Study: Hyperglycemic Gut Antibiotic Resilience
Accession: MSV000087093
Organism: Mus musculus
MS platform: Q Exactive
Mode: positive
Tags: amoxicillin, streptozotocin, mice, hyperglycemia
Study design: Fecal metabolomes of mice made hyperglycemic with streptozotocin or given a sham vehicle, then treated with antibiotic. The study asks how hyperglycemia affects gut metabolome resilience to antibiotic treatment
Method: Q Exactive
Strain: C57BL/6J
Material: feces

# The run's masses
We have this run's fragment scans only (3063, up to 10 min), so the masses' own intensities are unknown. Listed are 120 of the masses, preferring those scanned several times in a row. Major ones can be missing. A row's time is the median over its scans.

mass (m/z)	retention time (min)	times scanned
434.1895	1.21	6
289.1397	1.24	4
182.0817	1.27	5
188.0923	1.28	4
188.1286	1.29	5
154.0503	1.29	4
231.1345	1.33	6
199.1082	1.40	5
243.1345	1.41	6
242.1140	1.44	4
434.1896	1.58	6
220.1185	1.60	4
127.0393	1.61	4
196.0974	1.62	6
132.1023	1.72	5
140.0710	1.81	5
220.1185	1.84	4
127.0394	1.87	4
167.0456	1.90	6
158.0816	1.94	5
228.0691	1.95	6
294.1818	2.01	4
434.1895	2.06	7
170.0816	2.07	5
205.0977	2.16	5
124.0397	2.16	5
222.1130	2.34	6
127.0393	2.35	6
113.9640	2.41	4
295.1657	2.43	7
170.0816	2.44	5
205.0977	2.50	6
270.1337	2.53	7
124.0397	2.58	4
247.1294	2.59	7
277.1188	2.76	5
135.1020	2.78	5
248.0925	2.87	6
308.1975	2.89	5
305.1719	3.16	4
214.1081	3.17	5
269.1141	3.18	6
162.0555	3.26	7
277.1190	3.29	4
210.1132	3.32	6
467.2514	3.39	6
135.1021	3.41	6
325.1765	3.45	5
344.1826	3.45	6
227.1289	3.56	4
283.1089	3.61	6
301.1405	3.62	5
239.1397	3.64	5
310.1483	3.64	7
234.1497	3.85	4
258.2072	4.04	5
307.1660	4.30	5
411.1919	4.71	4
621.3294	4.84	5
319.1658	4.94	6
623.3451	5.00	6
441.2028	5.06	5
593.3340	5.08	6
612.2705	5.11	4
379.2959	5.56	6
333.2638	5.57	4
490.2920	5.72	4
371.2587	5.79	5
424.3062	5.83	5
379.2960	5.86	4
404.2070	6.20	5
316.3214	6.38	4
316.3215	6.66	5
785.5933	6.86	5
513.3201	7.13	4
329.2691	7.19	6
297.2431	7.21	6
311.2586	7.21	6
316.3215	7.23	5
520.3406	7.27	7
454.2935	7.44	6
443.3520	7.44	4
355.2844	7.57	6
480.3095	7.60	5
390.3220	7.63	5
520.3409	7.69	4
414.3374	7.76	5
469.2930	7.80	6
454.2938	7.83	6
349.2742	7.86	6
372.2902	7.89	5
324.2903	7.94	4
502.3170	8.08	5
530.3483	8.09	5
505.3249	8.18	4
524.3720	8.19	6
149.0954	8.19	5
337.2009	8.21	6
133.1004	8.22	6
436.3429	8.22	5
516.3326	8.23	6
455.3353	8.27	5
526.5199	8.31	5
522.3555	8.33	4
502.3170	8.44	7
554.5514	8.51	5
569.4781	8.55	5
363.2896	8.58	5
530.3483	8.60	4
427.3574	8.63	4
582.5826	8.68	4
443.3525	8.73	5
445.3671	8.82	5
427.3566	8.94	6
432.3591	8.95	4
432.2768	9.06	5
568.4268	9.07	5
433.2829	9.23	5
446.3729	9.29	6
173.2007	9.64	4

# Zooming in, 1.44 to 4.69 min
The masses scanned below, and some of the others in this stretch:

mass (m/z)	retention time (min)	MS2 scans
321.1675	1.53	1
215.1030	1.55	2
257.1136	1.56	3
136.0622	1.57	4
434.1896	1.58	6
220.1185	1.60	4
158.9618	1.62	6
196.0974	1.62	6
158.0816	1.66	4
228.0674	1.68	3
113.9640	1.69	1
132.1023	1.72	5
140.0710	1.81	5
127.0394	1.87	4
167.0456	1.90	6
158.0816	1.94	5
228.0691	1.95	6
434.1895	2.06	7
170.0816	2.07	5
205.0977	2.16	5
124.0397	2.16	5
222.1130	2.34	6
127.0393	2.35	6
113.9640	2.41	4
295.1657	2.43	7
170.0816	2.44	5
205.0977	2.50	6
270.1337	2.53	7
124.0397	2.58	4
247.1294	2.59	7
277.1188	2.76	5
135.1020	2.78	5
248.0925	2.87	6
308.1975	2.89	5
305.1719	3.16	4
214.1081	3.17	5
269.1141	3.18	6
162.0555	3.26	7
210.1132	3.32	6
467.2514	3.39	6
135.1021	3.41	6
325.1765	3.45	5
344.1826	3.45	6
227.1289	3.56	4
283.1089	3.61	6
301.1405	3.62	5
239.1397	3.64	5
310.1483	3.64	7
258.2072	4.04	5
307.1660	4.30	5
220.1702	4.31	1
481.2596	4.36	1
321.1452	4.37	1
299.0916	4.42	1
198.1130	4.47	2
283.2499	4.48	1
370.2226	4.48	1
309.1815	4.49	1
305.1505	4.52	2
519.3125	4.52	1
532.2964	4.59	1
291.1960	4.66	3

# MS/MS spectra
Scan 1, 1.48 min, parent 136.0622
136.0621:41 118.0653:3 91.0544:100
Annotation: The ion is C5H6N5+. Some main peaks are unassigned, so the spectrum may be mixed.

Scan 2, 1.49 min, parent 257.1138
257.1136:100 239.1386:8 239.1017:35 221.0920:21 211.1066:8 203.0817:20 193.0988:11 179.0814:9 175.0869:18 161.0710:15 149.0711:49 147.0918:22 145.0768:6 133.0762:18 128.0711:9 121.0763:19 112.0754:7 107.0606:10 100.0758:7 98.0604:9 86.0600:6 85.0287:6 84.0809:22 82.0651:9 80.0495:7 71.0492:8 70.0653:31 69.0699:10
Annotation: C11H17N2O5+; most likely C11H16N2O5 as [M+H]+. No structure assigned.
Peak formulas, by exact mass: 69.0699 C5H9+ | 70.0653 C4H8N+ | 71.0492 C4H7O+ | 80.0495 C5H6N+ | 82.0651 C5H8N+ | 84.0809 C5H10N+ | 85.0287 C4H5O2+ | 86.0600 C4H8NO+ | 98.0604 C5H8NO+ | 100.0758 C5H10NO+ | 107.0606 C6H7N2+ | 112.0754 C6H10NO+ | 121.0763 C7H9N2+ | 128.0711 C6H10NO2+ | 133.0762 C8H9N2+ | 145.0768 C9H9N2+ | 147.0918 C9H11N2+ | 149.0711 C8H9N2O+ | 161.0710 C9H9N2O+ | 175.0869 C10H11N2O+ | 179.0814 C9H11N2O2+ loss of C2H6O3 | 203.0817 C11H11N2O2+ loss of 3 H2O | 221.0920 C11H13N2O3+ loss of 2 H2O | 239.1017 C11H15N2O4+ loss of H2O | 257.1136 C11H17N2O5+ precursor
Ranked candidates for C11H16N2O5 [M+H]+: 6-(hydroxymethyl)-3-(pyridin-2-ylamino)oxane-2,4,5-triol, OCC1OC(O)C(Nc2ccccn2)C(O)C1O: 24% | 2-(hydroxymethyl)-6-(pyrimidin-2-ylmethyl)oxane-3,4,5-triol, OCC1OC(Cc2ncccn2)C(O)C(O)C1O: 4% | OCC(O)C(O)C(O)C(O)C=Nc1ccccn1 (in silico): 3% | none of these: 69%

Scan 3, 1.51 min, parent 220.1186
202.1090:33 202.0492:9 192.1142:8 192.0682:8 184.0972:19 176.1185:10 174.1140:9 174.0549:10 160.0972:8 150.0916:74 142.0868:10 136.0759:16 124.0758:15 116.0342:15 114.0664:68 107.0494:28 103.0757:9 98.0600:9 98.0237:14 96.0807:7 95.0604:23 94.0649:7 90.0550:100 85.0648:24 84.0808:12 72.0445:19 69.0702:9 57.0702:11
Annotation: [M+H]+ of C9H17NO5; best candidate, uncertain: pantothenic acid, CC(C)(CO)C(O)C(=O)NCCC(=O)O.
Peak formulas, by exact mass: 57.0702 C4H9+ | 69.0702 C5H9+ | 72.0445 C3H6NO+ | 84.0808 C5H10N+ | 85.0648 C5H9O+ | 90.0550 C3H8NO2+ | 94.0649 C6H8N+ | 96.0807 C6H10N+ | 98.0237 C4H4NO2+ | 98.0600 C5H8NO+ | 103.0757 C5H11O2+ | 107.0494 C7H7O+ | 116.0342 C4H6NO3+ | 124.0758 C7H10NO+ | 136.0759 C8H10NO+ | 142.0868 C7H12NO2+ loss of C2H6O3 | 160.0972 C7H14NO3+ loss of C2H4O2 | 184.0972 C9H14NO3+ loss of 2 H2O
Ranked candidates for C9H17NO5 [M+H]+: pantothenic acid, CC(C)(CO)C(O)C(=O)NCCC(=O)O: 58% | 3-[(2,4-dihydroxy-4-methylpentanoyl)amino]propanoic acid, CC(C)(O)CC(O)C(=O)NCCC(=O)O: 7% | none of these: 35%

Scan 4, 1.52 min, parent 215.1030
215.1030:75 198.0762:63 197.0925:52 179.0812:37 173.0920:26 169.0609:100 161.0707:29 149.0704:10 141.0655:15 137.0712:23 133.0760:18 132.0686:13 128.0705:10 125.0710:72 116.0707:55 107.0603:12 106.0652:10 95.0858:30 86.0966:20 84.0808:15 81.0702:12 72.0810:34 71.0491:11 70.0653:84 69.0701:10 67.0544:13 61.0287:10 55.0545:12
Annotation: The ion is C9H15N2O4+.
Peak formulas, by exact mass: 55.0545 C4H7+ | 61.0287 C2H5O2+ | 67.0544 C5H7+ | 69.0701 C5H9+ | 70.0653 C4H8N+ | 71.0491 C4H7O+ | 72.0810 C4H10N+ | 81.0702 C6H9+ | 84.0808 C5H10N+ | 86.0966 C5H12N+ | 95.0858 C7H11+ | 106.0652 C7H8N+ | 107.0603 C6H7N2+ | 116.0707 C5H10NO2+ loss of C4H5NO2 | 125.0710 C6H9N2O+ loss of C3H6O3 | 128.0705 C6H10NO2+ loss of C3H5NO2 | 132.0686 C8H8N2+• | 133.0760 C8H9N2+ | 137.0712 C7H9N2O+ loss of C2H6O3 | 141.0655 C6H9N2O2+ loss of C3H6O2 | 149.0704 C8H9N2O+ | 161.0707 C9H9N2O+ loss of 3 H2O | 169.0609 C7H9N2O3+ loss of C2H6O | 173.0920 C7H13N2O3+ loss of C2H2O | 179.0812 C9H11N2O2+ loss of 2 H2O | 197.0925 C9H13N2O3+ loss of H2O | 198.0762 C9H12NO4+ loss of NH3 | 215.1030 C9H15N2O4+ precursor
Ranked candidates: 4-oxo-4-[(2-oxopiperidin-3-yl)amino]butanoic acid, O=C(O)CCC(=O)NC1CCCNC1=O as [M+H]+: 20% | N2-Succinyl-ornithine, NCCCC(NC(=O)CCC(=O)O)C(=O)O as [M+H-H2O]+: 4% | 5-amino-2-[[(E)-4-oxobut-2-enoyl]amino]pentanoic acid, NCCCC(NC(=O)C=CC=O)C(=O)O as [M+H]+: 3% | none of these: 73%

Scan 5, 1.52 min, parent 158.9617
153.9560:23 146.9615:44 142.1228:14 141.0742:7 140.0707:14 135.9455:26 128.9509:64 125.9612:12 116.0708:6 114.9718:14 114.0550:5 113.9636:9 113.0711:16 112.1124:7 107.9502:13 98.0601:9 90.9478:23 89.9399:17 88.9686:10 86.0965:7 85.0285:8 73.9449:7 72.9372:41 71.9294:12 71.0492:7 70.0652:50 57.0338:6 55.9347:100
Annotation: Reads as salt cluster ion.

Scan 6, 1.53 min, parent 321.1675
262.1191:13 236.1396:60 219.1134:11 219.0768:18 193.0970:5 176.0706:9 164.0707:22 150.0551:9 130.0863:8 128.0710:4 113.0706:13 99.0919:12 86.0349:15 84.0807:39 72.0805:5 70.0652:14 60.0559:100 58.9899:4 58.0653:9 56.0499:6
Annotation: Ion formula probably C13H25N2O7+. This scan alone may not settle the call.

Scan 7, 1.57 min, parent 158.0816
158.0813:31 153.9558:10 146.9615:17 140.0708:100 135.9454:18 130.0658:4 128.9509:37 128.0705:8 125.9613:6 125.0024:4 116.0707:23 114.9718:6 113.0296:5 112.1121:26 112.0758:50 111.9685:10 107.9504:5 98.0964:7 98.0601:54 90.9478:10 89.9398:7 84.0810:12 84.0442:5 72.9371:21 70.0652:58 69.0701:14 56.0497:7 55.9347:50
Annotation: Likely N-acetylproline, CC(=O)N1CCCC1C(=O)O (C7H11NO3, [M+H]+). Likely class: Carboxylic acids and derivatives.
Peak formulas, by exact mass: 56.0497 C3H6N+ | 69.0701 C5H9+ loss of C2H3NO3 | 70.0652 C4H8N+ pyrrolinium (proline/pyrrolidine immonium) | 84.0442 C4H6NO+ loss of C3H6O2 | 84.0810 C5H10N+ loss of C2H2O3 | 98.0601 C5H8NO+ loss of C2H4O2 | 112.0758 C6H10NO+ loss of CH2O2 | 116.0707 C5H10NO2+ loss of C2H2O | 128.0705 C6H10NO2+ loss of CH2O | 140.0708 C7H10NO2+ loss of H2O | 158.0813 C7H12NO3+ precursor
Ranked candidates for C7H11NO3 [M+H]+: N-acetylproline, CC(=O)N1CCCC1C(=O)O: 80% | none of these: 20%

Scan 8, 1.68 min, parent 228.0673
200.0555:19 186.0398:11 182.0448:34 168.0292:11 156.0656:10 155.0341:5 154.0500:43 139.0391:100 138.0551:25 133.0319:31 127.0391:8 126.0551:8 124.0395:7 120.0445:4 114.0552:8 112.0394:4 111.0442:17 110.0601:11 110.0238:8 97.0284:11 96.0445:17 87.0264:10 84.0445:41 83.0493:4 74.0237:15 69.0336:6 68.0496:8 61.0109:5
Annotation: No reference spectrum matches. Formula: undetermined. Low-mass fragments fit 156.0656 C7H10NO3+, 154.0500 C7H8NO3+, 139.0391 C7H7O3+, 138.0551 C7H8NO2+, 127.0391 C6H7O3+, 126.0551 C6H8NO2+, 124.0395 C6H6NO2+, 114.0552 C5H8NO2+, 111.0442 C6H7O2+, 110.0601 C6H8NO+, 110.0238 C5H4NO2+, 97.0284 C5H5O2+, 96.0445 C5H6NO+, 84.0445 C4H6NO+, 74.0237 C2H4NO2+, 69.0336 C4H5O+, 68.0496 C4H6N+. Commonly read as 84.0445 (glutamate or glutamine fragment), though other structures fit.

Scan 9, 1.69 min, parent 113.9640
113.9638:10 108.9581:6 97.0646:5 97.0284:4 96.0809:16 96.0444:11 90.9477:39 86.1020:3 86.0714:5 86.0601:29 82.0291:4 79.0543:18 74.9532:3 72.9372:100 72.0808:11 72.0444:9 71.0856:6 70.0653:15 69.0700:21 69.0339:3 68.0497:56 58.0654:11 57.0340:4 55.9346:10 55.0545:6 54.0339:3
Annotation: Likely iron adduct ion: FeC2H4NO+.

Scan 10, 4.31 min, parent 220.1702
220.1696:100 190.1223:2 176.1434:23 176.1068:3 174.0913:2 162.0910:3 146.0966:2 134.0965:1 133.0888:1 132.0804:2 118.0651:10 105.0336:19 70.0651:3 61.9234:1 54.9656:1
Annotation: C14H22NO+; most likely C14H21NO as [M+H]+. No structure assigned.
Peak formulas, by exact mass: 70.0651 C4H8N+ | 105.0336 C7H5O+ | 118.0651 C8H8N+ | 132.0804 C9H10N+ loss of C5H12O | 134.0965 C9H12N+ loss of C5H10O | 146.0966 C10H12N+ loss of C4H10O | 162.0910 C10H12NO+ loss of C4H10 | 176.1068 C11H14NO+ loss of C3H8 | 176.1434 C12H18N+ loss of C2H4O | 190.1223 C12H16NO+ loss of C2H6 | 220.1696 C14H22NO+ precursor

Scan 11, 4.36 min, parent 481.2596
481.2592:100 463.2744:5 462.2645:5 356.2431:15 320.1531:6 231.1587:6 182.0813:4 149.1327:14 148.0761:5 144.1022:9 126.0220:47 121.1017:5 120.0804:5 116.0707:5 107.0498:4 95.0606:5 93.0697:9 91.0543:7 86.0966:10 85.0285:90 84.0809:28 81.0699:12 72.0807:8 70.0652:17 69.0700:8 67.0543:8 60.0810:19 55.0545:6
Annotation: C21H41N2O8S+; most likely C21H40N2O8S as [M+H]+. No structure assigned. Likely class: Fatty Acyls.
Peak formulas, by exact mass: 55.0545 C4H7+ | 60.0810 C3H10N+ | 67.0543 C5H7+ | 69.0700 C5H9+ | 70.0652 C4H8N+ | 72.0807 C4H10N+ | 81.0699 C6H9+ | 84.0809 C5H10N+ | 85.0285 C4H5O2+ | 86.0966 C5H12N+ | 91.0543 C7H7+ | 93.0697 C7H9+ | 95.0606 C5H7N2+ | 107.0498 C7H7O+ | 116.0707 C5H10NO2+ | 120.0804 C8H10N+ | 121.1017 C9H13+ | 126.0220 C2H8NO3S+ | 144.1022 C7H14NO2+ | 148.0761 C9H10NO+ | 149.1327 C11H17+ | 182.0813 C9H12NO3+ | 231.1587 C12H23O4+ | 320.1531 C14H26NO5S+ | 356.2431 C19H34NO5+ | 481.2592 C21H41N2O8S+ precursor
Ranked candidates for C21H40N2O8S [M+H]+: C[N+](C)(C)CC(CC(=O)[O-])OC(=O)CCCCCCCCCCC(=O)NCCS(=O)(=O)O (in silico): 22% | none of these: 78%

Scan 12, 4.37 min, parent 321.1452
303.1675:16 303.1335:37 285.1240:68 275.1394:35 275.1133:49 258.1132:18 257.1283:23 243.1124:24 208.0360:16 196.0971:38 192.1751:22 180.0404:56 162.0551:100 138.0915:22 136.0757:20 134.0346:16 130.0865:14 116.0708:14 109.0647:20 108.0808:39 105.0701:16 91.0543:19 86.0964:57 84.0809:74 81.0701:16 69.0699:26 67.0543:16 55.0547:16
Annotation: Ion formula probably C16H21N2O5+.
Peak formulas, by exact mass: 55.0547 C4H7+ | 67.0543 C5H7+ | 69.0699 C5H9+ | 81.0701 C6H9+ | 84.0809 C5H10N+ | 86.0964 C5H12N+ | 91.0543 C7H7+ | 105.0701 C8H9+ | 108.0808 C7H10N+ | 109.0647 C7H9O+ | 116.0708 C5H10NO2+ | 130.0865 C6H12NO2+ | 136.0757 C8H10NO+ | 138.0915 C8H12NO+ | 162.0551 C9H8NO2+ | 196.0971 C10H14NO3+ | 208.0360 C10H8O5+• | 243.1124 C14H15N2O2+ loss of C2H6O3 | 257.1283 C15H17N2O2+ loss of CH2O2 + H2O | 258.1132 C15H16NO3+ loss of CH5NO2 | 275.1394 C15H19N2O3+ loss of CH2O2 | 285.1240 C16H17N2O3+ loss of 2 H2O | 303.1335 C16H19N2O4+ loss of H2O

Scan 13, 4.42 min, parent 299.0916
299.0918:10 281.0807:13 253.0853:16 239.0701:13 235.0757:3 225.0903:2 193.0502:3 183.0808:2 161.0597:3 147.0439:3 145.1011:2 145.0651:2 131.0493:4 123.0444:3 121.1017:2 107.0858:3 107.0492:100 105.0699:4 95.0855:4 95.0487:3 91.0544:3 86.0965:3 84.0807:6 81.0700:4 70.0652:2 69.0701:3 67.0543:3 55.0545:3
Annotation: The ion is C17H15O5+.
Peak formulas, by exact mass: 107.0492 C7H7O+ | 131.0493 C9H7O+ | 239.0701 C15H11O3+ loss of C2H4O2 | 253.0853 C16H13O3+ loss of CH2O2 | 281.0807 C17H13O4+ loss of H2O | 299.0918 C17H15O5+ precursor

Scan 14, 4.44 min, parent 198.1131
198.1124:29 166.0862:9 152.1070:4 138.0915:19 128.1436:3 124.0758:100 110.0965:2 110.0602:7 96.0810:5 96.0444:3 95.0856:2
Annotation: C10H16NO3+; most likely C10H15NO3 as [M+H]+. No structure assigned.
Peak formulas, by exact mass: 96.0810 C6H10N+ | 110.0602 C6H8NO+ loss of C4H8O2 | 124.0758 C7H10NO+ loss of C3H6O2 | 138.0915 C8H12NO+ loss of C2H4O2 | 152.1070 C9H14NO+ loss of CH2O2 | 166.0862 C9H12NO2+ loss of CH4O | 198.1124 C10H16NO3+ precursor

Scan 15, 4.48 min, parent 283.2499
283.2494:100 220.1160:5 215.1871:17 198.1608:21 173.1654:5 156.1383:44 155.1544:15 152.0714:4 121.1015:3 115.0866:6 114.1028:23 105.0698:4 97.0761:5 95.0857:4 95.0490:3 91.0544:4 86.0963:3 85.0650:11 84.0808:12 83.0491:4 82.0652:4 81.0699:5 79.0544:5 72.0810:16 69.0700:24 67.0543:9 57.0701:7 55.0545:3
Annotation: C15H31N4O+; most likely C15H30N4O as [M+H]+. No structure assigned.
Peak formulas, by exact mass: 55.0545 C4H7+ | 57.0701 C4H9+ | 67.0543 C5H7+ | 69.0700 C5H9+ | 72.0810 C4H10N+ | 79.0544 C6H7+ | 81.0699 C6H9+ | 82.0652 C5H8N+ | 83.0491 C5H7O+ | 84.0808 C5H10N+ | 85.0650 C5H9O+ | 86.0963 C5H12N+ | 91.0544 C7H7+ | 95.0490 C6H7O+ | 95.0857 C7H11+ | 97.0761 C5H9N2+ | 105.0698 C8H9+ | 114.1028 C5H12N3+ | 115.0866 C5H11N2O+ | 121.1015 C9H13+ | 155.1544 C9H19N2+ | 156.1383 C9H18NO+ | 173.1654 C9H21N2O+ | 198.1608 C10H20N3O+ loss of C5H11N | 215.1871 C10H23N4O+ loss of C5H8 | 283.2494 C15H31N4O+ precursor

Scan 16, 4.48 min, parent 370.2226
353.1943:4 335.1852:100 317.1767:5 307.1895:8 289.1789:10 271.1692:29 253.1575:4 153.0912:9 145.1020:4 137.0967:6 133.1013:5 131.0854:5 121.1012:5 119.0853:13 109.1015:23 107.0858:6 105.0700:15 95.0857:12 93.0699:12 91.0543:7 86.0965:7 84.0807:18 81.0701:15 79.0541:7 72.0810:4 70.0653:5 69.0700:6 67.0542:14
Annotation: Ion formula probably C19H32NO6+.
Peak formulas, by exact mass: 67.0542 C5H7+ | 69.0700 C5H9+ | 79.0541 C6H7+ | 81.0701 C6H9+ | 91.0543 C7H7+ | 93.0699 C7H9+ | 95.0857 C7H11+ | 105.0700 C8H9+ | 107.0858 C8H11+ | 109.1015 C8H13+ | 119.0853 C9H11+ | 121.1012 C9H13+ | 131.0854 C10H11+ | 133.1013 C10H13+ | 137.0967 C9H13O+ | 145.1020 C11H13+ | 153.0912 C9H13O2+ | 271.1692 C18H23O2+ | 289.1789 C18H25O3+ | 307.1895 C18H27O4+ loss of CH5NO2 | 335.1852 C19H27O5+ loss of H2O + NH3

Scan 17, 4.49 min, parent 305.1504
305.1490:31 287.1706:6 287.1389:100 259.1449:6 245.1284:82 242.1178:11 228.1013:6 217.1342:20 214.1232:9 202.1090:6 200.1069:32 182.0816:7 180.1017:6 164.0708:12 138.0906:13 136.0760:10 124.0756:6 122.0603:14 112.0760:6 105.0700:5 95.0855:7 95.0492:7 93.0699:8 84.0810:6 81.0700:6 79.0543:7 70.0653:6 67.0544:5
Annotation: C16H21N2O4+; most likely C16H20N2O4 as [M+H]+. No structure assigned.
Peak formulas, by exact mass: 67.0544 C5H7+ | 70.0653 C4H8N+ | 79.0543 C6H7+ | 81.0700 C6H9+ | 84.0810 C5H10N+ | 93.0699 C7H9+ | 95.0492 C6H7O+ | 95.0855 C7H11+ | 105.0700 C8H9+ | 112.0760 C6H10NO+ | 122.0603 C7H8NO+ | 124.0756 C7H10NO+ | 136.0760 C8H10NO+ | 138.0906 C8H12NO+ | 164.0708 C9H10NO2+ | 180.1017 C10H14NO2+ | 182.0816 C9H12NO3+ | 200.1069 C13H14NO+ | 214.1232 C14H16NO+ loss of C2H5NO3 | 217.1342 C13H17N2O+ loss of C3H4O3 | 228.1013 C14H14NO2+ loss of C2H7NO2 | 242.1178 C15H16NO2+ loss of CH5NO2 | 245.1284 C14H17N2O2+ loss of C2H4O2 | 259.1449 C15H19N2O2+ loss of CH2O2 | 287.1389 C16H19N2O3+ loss of H2O | 305.1490 C16H21N2O4+ precursor

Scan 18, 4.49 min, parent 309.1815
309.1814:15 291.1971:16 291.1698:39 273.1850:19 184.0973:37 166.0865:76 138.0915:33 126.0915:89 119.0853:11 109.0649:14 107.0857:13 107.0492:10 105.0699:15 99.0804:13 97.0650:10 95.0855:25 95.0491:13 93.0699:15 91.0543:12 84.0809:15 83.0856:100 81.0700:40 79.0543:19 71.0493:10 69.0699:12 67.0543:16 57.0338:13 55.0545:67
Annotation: Ion formula probably C16H25N2O4+.
Peak formulas, by exact mass: 55.0545 C4H7+ | 57.0338 C3H5O+ | 67.0543 C5H7+ | 69.0699 C5H9+ | 71.0493 C4H7O+ | 79.0543 C6H7+ | 81.0700 C6H9+ | 83.0856 C6H11+ | 84.0809 C5H10N+ | 91.0543 C7H7+ | 93.0699 C7H9+ | 95.0491 C6H7O+ | 95.0855 C7H11+ | 97.0650 C6H9O+ | 99.0804 C6H11O+ | 105.0699 C8H9+ | 107.0492 C7H7O+ | 107.0857 C8H11+ | 109.0649 C7H9O+ | 119.0853 C9H11+ | 126.0915 C7H12NO+ | 138.0915 C8H12NO+ | 166.0865 C9H12NO2+ | 184.0973 C9H14NO3+ | 291.1698 C16H23N2O3+ loss of H2O | 309.1814 C16H25N2O4+ precursor

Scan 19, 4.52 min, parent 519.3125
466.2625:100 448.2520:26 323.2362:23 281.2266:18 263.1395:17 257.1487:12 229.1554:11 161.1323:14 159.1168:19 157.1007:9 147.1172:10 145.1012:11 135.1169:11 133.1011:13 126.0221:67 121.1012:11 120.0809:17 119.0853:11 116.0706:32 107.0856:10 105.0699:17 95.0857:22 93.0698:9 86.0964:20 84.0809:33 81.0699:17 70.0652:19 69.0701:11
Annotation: C25H47N2O7S+; most likely C25H43NO7S as [M+NH4]+. No structure assigned. Likely class: Steroids and steroid derivatives.
Peak formulas, by exact mass: 69.0701 C5H9+ | 70.0652 C4H8N+ | 81.0699 C6H9+ | 84.0809 C5H10N+ | 86.0964 C5H12N+ | 93.0698 C7H9+ | 95.0857 C7H11+ | 105.0699 C8H9+ | 107.0856 C8H11+ | 116.0706 C5H10NO2+ | 119.0853 C9H11+ | 120.0809 C8H10N+ | 121.1012 C9H13+ | 126.0221 C2H8NO3S+ | 133.1011 C10H13+ | 135.1169 C10H15+ | 145.1012 C11H13+ | 147.1172 C11H15+ | 157.1007 C12H13+ | 159.1168 C12H15+ | 161.1323 C12H17+ | 229.1554 C11H21N2O3+ | 257.1487 C12H21N2O4+ | 263.1395 C14H19N2O3+ | 281.2266 C21H29+ | 448.2520 C25H38NO4S+ | 466.2625 C25H40NO5S+ loss of 2 H2O + NH3
Ranked candidates for C25H43NO7S [M+NH4]+: CC(CC(=O)NCCS(=O)(=O)O)C1CCC2C3C(O)CC4CC(O)CCC4(C)C3CC(O)C12C: 16% | CC(CC(=O)NCCS(=O)(=O)O)C1CCC2C3C(O)C(O)C4CC(O)CCC4(C)C3CCC12C (in silico): 12% | CC12CCC(O)CC1CC(O)C1C2CC(O)C2(C)C(CCCC(=O)NCCS(=O)(=O)O)CCC12: 4% | none of these: 68%

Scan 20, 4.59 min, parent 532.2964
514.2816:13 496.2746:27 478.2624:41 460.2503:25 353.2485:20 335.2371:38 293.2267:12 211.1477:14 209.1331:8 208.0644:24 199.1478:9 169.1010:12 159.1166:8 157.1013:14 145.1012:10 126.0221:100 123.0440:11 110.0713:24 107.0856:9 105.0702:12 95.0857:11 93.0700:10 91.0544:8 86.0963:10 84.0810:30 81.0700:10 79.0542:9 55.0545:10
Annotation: C26H46NO8S+; most likely C26H45NO8S as [M+H]+. No structure assigned.
Peak formulas, by exact mass: 55.0545 C4H7+ | 79.0542 C6H7+ | 81.0700 C6H9+ | 84.0810 C5H10N+ | 86.0963 C5H12N+ | 91.0544 C7H7+ | 93.0700 C7H9+ | 95.0857 C7H11+ | 105.0702 C8H9+ | 107.0856 C8H11+ | 123.0440 C7H7O2+ | 126.0221 C2H8NO3S+ | 145.1012 C11H13+ | 157.1013 C12H13+ | 159.1166 C12H15+ | 169.1010 C13H13+ | 199.1478 C15H19+ | 208.0644 C7H14NO4S+ | 209.1331 C16H17+ | 211.1477 C16H19+ | 335.2371 C24H31O+ | 353.2485 C24H33O2+ | 460.2503 C26H38NO4S+ | 478.2624 C26H40NO5S+ loss of 3 H2O | 496.2746 C26H42NO6S+ loss of 2 H2O | 514.2816 C26H44NO7S+ loss of H2O
Ranked candidates for C26H45NO8S [M+H]+: CC(CCC(=O)NCCS(=O)(=O)O)C1CCC2C3C(O)CC4C(O)C(O)CCC4(C)C3CC(O)C12C: 9% | CC(CCC(=O)NCCS(=O)(=O)O)C1CCC2(O)C3C(O)CC4CC(O)CC(O)C4(C)C3CCC12C: 5% | CC(CC(O)C(=O)NCCS(=O)(=O)O)C1CC(O)C2C3C(O)CC4CC(O)CCC4(C)C3CCC12C: 5% | CC(CCC(=O)NCCS(=O)(=O)O)C1CCC2C3C(O)C(O)C4CC(O)CCC4(C)C3CC(O)C12C (in silico): 3% | none of these: 78%

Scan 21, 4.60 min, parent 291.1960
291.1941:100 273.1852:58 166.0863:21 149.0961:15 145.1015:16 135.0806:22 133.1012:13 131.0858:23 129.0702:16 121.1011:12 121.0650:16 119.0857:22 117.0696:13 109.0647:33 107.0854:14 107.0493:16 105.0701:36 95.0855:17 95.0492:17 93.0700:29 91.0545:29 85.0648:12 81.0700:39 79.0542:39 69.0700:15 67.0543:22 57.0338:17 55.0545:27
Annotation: The ion is C18H27O3+.
Peak formulas, by exact mass: 55.0545 C4H7+ | 57.0338 C3H5O+ | 67.0543 C5H7+ | 69.0700 C5H9+ | 79.0542 C6H7+ | 81.0700 C6H9+ | 85.0648 C5H9O+ | 91.0545 C7H7+ | 93.0700 C7H9+ | 95.0492 C6H7O+ | 95.0855 C7H11+ | 105.0701 C8H9+ | 107.0493 C7H7O+ | 107.0854 C8H11+ | 109.0647 C7H9O+ | 117.0696 C9H9+ | 119.0857 C9H11+ | 121.0650 C8H9O+ | 121.1011 C9H13+ | 129.0702 C10H9+ | 131.0858 C10H11+ | 133.1012 C10H13+ | 135.0806 C9H11O+ | 145.1015 C11H13+ | 149.0961 C10H13O+ | 273.1852 C18H25O2+ loss of H2O | 291.1941 C18H27O3+ precursor

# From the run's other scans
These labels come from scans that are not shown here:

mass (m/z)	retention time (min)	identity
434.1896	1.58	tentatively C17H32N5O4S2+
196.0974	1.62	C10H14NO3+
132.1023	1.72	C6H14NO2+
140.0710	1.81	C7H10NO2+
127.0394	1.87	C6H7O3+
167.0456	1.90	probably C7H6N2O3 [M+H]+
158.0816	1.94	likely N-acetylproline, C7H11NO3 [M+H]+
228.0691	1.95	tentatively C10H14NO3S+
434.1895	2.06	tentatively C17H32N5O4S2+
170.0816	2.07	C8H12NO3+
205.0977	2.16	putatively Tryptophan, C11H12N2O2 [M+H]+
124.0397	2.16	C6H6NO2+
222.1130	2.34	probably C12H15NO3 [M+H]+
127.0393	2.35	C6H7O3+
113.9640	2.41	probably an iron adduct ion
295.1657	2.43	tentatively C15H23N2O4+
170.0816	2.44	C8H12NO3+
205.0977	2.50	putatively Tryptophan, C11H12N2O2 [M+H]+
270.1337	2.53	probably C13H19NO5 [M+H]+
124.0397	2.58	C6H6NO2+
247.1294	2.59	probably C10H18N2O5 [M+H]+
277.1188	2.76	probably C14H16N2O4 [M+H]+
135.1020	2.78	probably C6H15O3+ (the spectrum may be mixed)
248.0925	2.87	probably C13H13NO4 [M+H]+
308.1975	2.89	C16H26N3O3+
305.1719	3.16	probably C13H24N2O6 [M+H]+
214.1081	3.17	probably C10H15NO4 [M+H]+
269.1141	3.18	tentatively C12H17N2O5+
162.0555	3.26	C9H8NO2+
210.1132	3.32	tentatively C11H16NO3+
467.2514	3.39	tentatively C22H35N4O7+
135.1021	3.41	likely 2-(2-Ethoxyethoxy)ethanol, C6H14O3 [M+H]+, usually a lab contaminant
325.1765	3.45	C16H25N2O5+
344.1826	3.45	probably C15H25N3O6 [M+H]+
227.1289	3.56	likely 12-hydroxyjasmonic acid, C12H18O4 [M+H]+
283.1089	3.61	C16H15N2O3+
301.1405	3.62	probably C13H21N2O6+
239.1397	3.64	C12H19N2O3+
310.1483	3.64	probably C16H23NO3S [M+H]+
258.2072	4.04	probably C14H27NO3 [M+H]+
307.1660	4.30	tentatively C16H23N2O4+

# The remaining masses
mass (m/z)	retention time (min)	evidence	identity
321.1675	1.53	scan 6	tentatively C13H25N2O7+
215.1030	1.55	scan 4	C9H15N2O4+
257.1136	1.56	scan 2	probably C11H16N2O5 [M+H]+
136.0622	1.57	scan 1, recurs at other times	probably C5H6N5+ (the spectrum may be mixed) (perhaps background, or a peak's tail)
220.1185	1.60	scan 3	tentatively pantothenic acid, C9H17NO5 [M+H]+
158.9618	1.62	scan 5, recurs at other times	probably a salt cluster ion (perhaps background, or a peak's tail)
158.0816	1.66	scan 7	likely N-acetylproline, C7H11NO3 [M+H]+
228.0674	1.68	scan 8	not assigned
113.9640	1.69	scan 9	probably an iron adduct ion
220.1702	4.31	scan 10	probably C14H21NO [M+H]+
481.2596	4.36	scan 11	probably C21H40N2O8S [M+H]+
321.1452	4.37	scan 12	tentatively C16H21N2O5+
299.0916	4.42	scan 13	C17H15O5+
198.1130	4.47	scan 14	probably C10H15NO3 [M+H]+
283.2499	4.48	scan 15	probably C15H30N4O [M+H]+
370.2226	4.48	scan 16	tentatively C19H32NO6+
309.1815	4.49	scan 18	tentatively C16H25N2O4+
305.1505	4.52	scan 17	probably C16H20N2O4 [M+H]+
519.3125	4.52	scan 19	probably C25H43NO7S [M+NH4]+
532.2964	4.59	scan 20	probably C26H45NO8S [M+H]+
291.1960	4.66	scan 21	C18H27O3+